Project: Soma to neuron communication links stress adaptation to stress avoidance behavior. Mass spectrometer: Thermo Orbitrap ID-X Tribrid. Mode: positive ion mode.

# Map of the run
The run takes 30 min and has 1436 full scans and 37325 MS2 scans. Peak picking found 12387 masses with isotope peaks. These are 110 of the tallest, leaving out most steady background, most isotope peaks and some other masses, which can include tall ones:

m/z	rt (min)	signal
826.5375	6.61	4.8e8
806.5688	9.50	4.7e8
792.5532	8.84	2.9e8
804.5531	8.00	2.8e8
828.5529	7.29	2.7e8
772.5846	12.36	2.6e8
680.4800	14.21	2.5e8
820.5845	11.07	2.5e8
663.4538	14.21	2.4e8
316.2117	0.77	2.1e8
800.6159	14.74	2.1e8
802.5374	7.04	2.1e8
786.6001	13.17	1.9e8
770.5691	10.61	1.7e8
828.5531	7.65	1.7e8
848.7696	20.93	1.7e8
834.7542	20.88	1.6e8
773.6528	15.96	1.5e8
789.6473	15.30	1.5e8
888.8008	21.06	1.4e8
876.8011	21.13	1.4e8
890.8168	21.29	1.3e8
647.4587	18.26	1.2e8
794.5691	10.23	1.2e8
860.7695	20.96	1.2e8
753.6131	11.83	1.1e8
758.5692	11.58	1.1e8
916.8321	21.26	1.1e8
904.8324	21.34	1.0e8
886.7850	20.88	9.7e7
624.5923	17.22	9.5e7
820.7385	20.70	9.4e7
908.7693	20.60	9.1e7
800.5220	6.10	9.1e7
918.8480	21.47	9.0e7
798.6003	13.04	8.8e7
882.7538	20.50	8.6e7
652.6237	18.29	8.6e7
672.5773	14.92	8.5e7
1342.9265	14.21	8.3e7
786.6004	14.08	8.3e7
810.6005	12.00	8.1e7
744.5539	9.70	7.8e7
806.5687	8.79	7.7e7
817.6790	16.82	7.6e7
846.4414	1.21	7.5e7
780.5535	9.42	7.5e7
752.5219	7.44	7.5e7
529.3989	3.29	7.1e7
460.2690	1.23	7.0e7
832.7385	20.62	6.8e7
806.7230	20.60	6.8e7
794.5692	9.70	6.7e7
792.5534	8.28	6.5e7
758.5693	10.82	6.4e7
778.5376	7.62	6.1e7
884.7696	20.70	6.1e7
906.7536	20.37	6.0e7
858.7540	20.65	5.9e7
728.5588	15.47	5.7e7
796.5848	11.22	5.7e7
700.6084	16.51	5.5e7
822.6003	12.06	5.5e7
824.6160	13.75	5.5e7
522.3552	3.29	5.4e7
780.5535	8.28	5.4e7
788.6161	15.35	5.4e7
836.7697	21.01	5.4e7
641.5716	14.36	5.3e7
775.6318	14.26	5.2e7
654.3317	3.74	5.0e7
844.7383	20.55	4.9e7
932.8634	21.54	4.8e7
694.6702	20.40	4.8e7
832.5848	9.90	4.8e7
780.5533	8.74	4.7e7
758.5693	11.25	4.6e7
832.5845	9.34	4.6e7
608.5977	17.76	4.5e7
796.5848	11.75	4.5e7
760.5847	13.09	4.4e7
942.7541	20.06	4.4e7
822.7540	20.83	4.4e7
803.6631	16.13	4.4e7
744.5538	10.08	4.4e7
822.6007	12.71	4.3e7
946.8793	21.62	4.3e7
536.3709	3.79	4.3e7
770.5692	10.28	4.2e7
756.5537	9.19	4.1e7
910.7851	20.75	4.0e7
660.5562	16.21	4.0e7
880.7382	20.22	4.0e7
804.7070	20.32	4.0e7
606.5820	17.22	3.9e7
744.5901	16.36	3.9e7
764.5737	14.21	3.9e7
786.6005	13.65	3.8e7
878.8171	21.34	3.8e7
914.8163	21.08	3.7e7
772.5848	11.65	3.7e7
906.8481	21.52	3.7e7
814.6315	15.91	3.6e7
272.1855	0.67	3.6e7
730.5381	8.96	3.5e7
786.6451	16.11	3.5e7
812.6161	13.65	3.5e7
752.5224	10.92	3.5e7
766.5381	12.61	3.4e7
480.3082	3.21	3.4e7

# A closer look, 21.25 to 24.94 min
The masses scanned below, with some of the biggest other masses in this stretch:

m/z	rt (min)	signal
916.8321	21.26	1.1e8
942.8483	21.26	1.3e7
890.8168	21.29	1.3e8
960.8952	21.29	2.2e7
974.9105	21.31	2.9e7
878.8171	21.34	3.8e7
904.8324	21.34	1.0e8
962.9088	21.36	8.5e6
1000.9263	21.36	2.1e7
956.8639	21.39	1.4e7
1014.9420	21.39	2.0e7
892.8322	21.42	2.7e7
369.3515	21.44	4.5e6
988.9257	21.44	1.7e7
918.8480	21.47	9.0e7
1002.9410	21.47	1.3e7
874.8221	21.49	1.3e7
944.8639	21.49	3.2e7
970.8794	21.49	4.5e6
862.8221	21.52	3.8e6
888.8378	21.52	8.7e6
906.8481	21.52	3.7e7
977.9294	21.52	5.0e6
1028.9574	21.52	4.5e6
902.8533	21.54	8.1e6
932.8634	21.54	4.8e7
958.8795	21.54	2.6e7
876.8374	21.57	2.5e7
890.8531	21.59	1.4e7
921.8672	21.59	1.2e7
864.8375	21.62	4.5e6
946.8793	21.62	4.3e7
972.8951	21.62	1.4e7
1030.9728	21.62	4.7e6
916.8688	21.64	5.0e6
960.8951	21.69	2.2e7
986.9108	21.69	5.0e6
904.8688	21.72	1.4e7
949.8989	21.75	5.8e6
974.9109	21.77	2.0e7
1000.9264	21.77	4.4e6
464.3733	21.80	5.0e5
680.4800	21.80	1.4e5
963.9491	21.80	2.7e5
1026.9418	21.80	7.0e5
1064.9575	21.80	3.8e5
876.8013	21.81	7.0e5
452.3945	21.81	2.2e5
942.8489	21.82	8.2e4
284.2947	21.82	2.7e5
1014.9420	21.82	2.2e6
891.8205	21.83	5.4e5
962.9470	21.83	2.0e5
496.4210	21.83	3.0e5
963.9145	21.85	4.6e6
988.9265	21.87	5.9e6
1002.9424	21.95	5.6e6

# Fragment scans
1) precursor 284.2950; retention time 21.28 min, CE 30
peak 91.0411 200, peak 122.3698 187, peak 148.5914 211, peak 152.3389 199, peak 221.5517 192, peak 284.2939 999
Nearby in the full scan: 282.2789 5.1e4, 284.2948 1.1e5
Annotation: The ion is C18H38NO+. A better scan would help confirm this.

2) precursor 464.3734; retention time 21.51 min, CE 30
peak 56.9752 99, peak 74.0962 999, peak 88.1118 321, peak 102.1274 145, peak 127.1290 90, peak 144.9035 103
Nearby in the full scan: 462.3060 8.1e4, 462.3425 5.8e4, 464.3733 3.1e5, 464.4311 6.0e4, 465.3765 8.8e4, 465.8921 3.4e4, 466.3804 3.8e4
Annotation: The ion is C28H50NO4+. Estimated probability 0.98.
Peak assignments:
74.0962 C4H12N+
88.1118 C5H14N+
102.1274 C6H16N+

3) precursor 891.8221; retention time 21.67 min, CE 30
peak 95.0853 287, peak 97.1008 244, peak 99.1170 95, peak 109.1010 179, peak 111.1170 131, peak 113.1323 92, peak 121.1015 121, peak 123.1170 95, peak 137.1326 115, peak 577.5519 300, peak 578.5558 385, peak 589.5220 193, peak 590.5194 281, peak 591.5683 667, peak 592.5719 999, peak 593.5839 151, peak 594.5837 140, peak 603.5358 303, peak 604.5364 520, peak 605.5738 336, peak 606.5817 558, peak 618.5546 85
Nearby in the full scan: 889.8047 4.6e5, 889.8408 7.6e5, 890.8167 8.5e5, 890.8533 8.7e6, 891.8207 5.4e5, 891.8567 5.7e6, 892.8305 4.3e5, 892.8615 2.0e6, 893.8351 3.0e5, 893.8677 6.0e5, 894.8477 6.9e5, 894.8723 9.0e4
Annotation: The ion is C56H108NO6+. The selected precursor is its M+1 isotope peak. The spectrum may be mixed.

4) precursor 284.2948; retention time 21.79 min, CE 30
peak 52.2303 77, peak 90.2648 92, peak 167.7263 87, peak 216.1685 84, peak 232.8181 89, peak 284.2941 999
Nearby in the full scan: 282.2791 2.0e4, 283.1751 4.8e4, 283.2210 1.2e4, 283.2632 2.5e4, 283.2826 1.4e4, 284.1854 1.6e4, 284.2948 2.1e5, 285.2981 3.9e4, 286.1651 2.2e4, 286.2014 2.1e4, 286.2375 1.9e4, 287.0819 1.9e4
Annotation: Ion formula probably C18H38NO+. Possibly formed in the source.

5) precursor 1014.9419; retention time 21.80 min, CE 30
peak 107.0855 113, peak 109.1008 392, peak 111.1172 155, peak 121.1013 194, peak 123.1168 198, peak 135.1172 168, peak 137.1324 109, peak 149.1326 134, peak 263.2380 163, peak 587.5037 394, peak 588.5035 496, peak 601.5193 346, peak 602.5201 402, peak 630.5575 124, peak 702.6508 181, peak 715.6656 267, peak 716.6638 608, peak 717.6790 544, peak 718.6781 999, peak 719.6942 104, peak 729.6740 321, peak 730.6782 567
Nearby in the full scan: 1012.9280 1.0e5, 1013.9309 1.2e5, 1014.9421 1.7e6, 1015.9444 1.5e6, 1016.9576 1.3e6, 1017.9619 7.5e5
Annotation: The ion is C65H124NO6+.

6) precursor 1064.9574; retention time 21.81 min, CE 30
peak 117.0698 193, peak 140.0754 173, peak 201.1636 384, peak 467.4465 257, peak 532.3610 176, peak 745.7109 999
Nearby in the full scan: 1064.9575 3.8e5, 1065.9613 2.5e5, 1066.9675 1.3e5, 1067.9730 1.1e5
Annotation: Ion formula probably C69H126NO6+.

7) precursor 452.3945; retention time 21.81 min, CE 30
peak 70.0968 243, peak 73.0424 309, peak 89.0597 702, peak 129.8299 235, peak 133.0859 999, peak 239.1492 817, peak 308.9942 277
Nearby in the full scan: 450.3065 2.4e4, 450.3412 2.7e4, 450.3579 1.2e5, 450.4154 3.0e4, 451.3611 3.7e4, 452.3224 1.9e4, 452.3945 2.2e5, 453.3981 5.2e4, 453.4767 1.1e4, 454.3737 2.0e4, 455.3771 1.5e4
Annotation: Ion C24H54NO6+, likely [M+NH4]+ of C24H50O6; structure open. Estimated probability 0.93. Class: Organooxygen compounds.
Peak assignments:
239.1492 C10H23O6+

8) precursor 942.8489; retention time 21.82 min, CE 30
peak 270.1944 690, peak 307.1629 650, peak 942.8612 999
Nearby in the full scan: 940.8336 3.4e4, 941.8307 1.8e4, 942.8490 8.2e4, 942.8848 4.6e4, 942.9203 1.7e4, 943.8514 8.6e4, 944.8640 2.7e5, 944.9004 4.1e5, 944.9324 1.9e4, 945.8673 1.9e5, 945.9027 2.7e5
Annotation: Ion formula probably C60H112NO6+. A better scan would help confirm this. Much of the strong signal is not assigned to this ion.

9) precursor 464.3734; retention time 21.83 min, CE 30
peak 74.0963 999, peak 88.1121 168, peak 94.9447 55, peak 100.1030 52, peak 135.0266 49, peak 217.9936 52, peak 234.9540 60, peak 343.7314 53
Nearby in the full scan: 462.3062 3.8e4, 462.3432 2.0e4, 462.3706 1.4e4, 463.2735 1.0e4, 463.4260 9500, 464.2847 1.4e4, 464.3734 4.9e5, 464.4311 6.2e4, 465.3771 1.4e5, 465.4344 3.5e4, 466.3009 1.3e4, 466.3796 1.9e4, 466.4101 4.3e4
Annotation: Ion formula probably C28H50NO4+. Estimated probability 0.82.
Peak assignments:
74.0963 C4H12N+
88.1121 C5H14N+

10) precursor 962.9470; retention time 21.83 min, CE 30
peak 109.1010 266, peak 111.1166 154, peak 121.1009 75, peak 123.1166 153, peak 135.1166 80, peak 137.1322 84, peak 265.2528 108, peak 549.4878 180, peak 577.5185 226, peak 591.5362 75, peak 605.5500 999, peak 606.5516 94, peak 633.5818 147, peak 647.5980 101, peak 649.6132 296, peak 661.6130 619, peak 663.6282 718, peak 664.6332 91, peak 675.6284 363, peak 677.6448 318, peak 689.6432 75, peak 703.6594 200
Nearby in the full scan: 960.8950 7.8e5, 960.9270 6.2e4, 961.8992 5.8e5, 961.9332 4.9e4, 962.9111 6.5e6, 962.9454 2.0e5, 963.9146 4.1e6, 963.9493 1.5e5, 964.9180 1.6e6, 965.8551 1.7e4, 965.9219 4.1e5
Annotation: Small ions: 137.1322 C10H17+, 135.1166 C10H15+, 123.1166 C9H15+, 121.1009 C9H13+, 111.1166 C8H15+, 109.1010 C8H13+. No formula scored well. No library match. The spectrum may be mixed.

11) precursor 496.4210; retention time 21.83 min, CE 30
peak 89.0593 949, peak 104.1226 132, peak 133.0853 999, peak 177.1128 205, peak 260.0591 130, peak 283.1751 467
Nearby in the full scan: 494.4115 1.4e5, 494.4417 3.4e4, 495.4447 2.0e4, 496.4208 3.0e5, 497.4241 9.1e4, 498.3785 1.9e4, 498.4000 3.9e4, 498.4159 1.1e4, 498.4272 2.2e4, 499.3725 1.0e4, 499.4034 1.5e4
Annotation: Ion C26H58NO7+, likely [M+NH4]+ of C26H54O7; structure open. Estimated probability 0.90. Class: Organooxygen compounds.
Peak assignments:
283.1751 C12H27O7+

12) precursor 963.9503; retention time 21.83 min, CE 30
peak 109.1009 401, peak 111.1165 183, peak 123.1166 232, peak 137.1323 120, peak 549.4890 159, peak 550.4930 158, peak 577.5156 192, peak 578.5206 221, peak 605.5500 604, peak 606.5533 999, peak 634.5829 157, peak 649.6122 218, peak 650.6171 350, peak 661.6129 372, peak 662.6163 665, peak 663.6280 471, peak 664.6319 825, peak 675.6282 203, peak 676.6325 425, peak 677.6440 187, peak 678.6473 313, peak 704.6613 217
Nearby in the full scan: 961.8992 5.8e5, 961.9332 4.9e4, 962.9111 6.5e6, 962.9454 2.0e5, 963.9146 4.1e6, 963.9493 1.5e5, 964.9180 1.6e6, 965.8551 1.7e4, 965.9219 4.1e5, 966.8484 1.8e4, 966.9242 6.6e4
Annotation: Small ions: 137.1323 C10H17+, 123.1166 C9H15+, 111.1165 C8H15+, 109.1009 C8H13+. No formula scored well. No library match. The spectrum may be mixed.

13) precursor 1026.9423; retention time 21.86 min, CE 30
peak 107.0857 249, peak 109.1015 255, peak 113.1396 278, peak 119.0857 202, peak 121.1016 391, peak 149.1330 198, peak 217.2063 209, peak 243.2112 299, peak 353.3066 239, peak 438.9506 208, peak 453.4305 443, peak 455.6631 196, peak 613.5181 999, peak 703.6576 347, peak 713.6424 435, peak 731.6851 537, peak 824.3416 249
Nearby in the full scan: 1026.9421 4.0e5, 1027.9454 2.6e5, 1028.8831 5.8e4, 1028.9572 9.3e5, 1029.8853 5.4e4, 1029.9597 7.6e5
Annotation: The ion is C66H124NO6+. Estimated probability 1.00. Class: Glycerolipids.
Peak assignments:
107.0857 C8H11+
109.1015 C8H13+
119.0857 C9H11+
121.1016 C9H13+
149.1330 C11H17+
243.2112 C18H27+
353.3066 C25H39N+•
453.4305 C29H57O3+
613.5181 C40H69O4+
703.6576 C46H87O4+
713.6424 C47H85O4+

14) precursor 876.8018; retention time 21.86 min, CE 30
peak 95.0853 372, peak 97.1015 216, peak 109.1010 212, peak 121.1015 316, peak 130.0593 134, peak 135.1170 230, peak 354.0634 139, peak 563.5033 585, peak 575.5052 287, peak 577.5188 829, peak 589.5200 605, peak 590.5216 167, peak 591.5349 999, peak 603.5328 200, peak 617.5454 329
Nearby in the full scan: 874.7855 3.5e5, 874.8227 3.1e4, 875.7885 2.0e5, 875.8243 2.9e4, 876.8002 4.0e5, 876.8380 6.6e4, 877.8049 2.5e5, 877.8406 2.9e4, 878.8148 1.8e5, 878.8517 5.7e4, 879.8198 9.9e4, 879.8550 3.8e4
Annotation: [M+NH4]+ of TG 52:2, C55H102O6 (rule-based lipid annotation).
Peak assignments:
95.0853 C7H11+
97.1015 C7H13+
109.1010 C8H13+
121.1015 C9H13+
135.1170 C10H15+
563.5033 C36H67O4+
577.5188 C37H69O4+
591.5349 C38H71O4+
603.5328 C39H71O4+

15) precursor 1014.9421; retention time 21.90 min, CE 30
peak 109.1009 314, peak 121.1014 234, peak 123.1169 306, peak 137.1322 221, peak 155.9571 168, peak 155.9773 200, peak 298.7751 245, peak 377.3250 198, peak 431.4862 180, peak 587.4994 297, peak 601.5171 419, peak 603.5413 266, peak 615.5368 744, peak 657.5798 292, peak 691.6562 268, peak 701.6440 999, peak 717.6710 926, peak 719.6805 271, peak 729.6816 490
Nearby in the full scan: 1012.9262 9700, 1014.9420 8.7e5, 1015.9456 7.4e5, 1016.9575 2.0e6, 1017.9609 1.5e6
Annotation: The ion is C65H124NO6+. Estimated probability 1.00. Class: Glycerolipids.
Peak assignments:
109.1009 C8H13+
121.1014 C9H13+
123.1169 C9H15+
137.1322 C10H17+
377.3250 C21H45O5+
601.5171 C39H69O4+
657.5798 C43H77O4+
701.6440 C46H85O4+

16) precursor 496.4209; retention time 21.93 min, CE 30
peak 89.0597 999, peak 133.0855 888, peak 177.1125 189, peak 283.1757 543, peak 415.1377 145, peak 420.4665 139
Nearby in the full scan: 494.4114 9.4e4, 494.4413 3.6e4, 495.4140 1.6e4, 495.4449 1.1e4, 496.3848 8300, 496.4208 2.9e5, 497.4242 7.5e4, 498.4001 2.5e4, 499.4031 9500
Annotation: Ion C26H58NO7+, likely [M+NH4]+ of C26H54O7; structure open. Estimated probability 0.91. Class: Organooxygen compounds.

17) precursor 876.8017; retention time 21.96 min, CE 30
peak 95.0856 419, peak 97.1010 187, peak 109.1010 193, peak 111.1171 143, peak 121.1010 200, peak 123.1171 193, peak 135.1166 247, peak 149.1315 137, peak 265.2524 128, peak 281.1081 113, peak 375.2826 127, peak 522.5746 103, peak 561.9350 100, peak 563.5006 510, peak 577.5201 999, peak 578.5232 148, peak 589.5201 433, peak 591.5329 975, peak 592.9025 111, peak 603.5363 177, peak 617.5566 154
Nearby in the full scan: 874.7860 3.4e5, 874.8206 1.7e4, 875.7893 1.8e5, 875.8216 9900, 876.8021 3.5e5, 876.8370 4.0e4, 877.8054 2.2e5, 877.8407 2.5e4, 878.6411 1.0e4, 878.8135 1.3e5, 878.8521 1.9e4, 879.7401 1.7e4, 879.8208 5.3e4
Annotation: [M+NH4]+ of TG 52:2, C55H102O6 (rule-based lipid annotation).
Peak assignments:
95.0856 C7H11+
97.1010 C7H13+
109.1010 C8H13+
111.1171 C8H15+
121.1010 C9H13+
123.1171 C9H15+
135.1166 C10H15+
149.1315 C11H17+
265.2524 C18H33O+
591.5329 C38H71O4+

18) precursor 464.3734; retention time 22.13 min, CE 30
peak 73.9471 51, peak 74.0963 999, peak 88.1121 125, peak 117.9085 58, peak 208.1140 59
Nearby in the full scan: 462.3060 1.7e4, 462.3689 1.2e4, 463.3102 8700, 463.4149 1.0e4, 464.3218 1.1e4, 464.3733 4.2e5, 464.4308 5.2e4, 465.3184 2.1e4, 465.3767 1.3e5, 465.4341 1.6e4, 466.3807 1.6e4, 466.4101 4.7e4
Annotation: The ion is C28H50NO4+. Estimated probability 0.92.
Peak assignments:
74.0963 C4H12N+
88.1121 C5H14N+

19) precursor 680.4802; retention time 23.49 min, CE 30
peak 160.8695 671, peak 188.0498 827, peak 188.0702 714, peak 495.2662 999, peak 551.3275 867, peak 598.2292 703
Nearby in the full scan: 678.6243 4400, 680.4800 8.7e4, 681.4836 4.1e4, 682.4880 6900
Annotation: Ion formula probably C42H67NO4P+. A better scan would help confirm this. Estimated probability 0.70.
Peak assignments:
495.2662 C30H40O4P+
551.3275 C34H48O4P+

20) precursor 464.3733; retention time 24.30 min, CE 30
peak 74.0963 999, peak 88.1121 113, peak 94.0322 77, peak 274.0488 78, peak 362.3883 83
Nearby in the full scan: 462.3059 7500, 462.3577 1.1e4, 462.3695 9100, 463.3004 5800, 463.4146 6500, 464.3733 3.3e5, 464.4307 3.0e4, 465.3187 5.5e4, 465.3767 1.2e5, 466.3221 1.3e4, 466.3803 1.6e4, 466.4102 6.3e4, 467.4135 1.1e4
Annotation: The ion is C28H50NO4+. Estimated probability 0.95.
Peak assignments:
74.0963 C4H12N+
88.1121 C5H14N+

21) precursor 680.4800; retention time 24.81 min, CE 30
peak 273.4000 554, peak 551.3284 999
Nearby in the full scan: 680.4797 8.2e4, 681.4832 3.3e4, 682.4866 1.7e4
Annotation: [M+NH4]+ of C42H63O4P; best candidate, uncertain: Tris(2,4-di-tert-butylphenyl)phosphate, CC(C)(C)c1ccc(OP(=O)(Oc2ccc(C(C)(C)C)cc2C(C)(C)C)Oc2ccc(C(C)(C)C)cc2C(C)(C)C)c(C(C)(C)C)c1. A better scan would help confirm this. Estimated probability 0.55.
Peak assignments:
551.3284 C34H48O4P+
Structure candidates for C42H63O4P [M+NH4]+, most likely first:
Tris(2,4-di-tert-butylphenyl)phosphate, CC(C)(C)c1ccc(OP(=O)(Oc2ccc(C(C)(C)C)cc2C(C)(C)C)Oc2ccc(C(C)(C)C)cc2C(C)(C)C)c(C(C)(C)C)c1, p=0.55
something else, p=0.45

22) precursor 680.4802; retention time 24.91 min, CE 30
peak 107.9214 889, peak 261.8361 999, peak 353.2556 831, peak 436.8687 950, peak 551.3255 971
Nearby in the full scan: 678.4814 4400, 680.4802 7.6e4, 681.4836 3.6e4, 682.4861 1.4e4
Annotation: Ion formula probably C42H67NO4P+. A better scan would help confirm this. Much of the strong signal is not assigned to this ion.

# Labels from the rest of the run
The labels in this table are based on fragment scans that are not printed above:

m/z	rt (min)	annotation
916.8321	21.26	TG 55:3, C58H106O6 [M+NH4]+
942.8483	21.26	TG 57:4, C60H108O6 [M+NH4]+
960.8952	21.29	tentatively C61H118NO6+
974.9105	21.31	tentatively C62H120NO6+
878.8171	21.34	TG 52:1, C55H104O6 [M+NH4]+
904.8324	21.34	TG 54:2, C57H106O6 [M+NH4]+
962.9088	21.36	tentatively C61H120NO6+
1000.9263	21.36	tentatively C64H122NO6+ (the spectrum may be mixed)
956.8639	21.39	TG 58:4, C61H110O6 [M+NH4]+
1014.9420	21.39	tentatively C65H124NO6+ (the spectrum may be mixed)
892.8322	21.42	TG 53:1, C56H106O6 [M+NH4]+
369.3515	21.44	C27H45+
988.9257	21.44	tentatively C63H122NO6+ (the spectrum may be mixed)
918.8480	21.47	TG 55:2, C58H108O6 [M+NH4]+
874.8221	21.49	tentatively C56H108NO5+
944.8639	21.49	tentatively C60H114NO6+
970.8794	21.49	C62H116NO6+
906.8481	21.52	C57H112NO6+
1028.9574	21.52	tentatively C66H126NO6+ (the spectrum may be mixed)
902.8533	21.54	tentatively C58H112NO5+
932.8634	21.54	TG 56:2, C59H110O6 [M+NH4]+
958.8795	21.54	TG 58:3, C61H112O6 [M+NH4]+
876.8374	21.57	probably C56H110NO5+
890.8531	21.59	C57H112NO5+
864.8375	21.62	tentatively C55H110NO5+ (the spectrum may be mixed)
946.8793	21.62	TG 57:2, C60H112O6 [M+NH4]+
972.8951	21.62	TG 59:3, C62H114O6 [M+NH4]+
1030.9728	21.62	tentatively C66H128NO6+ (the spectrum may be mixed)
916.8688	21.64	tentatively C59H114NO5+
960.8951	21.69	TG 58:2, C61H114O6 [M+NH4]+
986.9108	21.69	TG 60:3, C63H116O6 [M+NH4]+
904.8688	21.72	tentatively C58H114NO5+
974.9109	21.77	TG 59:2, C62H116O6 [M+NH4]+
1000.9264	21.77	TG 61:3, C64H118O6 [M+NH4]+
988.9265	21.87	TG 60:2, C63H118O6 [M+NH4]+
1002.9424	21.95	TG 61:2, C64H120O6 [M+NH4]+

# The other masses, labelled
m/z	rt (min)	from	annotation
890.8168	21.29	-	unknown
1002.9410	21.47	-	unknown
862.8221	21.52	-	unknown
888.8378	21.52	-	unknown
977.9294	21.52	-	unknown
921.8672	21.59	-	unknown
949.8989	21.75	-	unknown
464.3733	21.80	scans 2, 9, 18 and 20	C28H50NO4+
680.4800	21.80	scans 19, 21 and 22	tentatively Tris(2,4-di-tert-butylphenyl)phosphate, C42H63O4P [M+NH4]+, usually a lab contaminant
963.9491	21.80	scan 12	unknown
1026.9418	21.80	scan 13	C66H124NO6+
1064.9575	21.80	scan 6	tentatively C69H126NO6+
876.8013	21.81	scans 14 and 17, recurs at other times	TG 52:2, C55H102O6 [M+NH4]+ (perhaps background, or a peak's tail)
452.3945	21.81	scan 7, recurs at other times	probably C24H50O6 [M+NH4]+ (perhaps background, or a peak's tail)
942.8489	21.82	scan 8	tentatively C60H112NO6+ (the spectrum may be mixed)
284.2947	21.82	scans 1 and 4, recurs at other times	probably C18H38NO+ (perhaps background, or a peak's tail)
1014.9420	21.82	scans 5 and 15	probably C65H124NO6+
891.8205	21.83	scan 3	perhaps an isotope peak of C56H108NO6+
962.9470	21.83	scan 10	unknown
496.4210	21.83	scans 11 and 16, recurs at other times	probably C26H54O7 [M+NH4]+ (perhaps background, or a peak's tail)
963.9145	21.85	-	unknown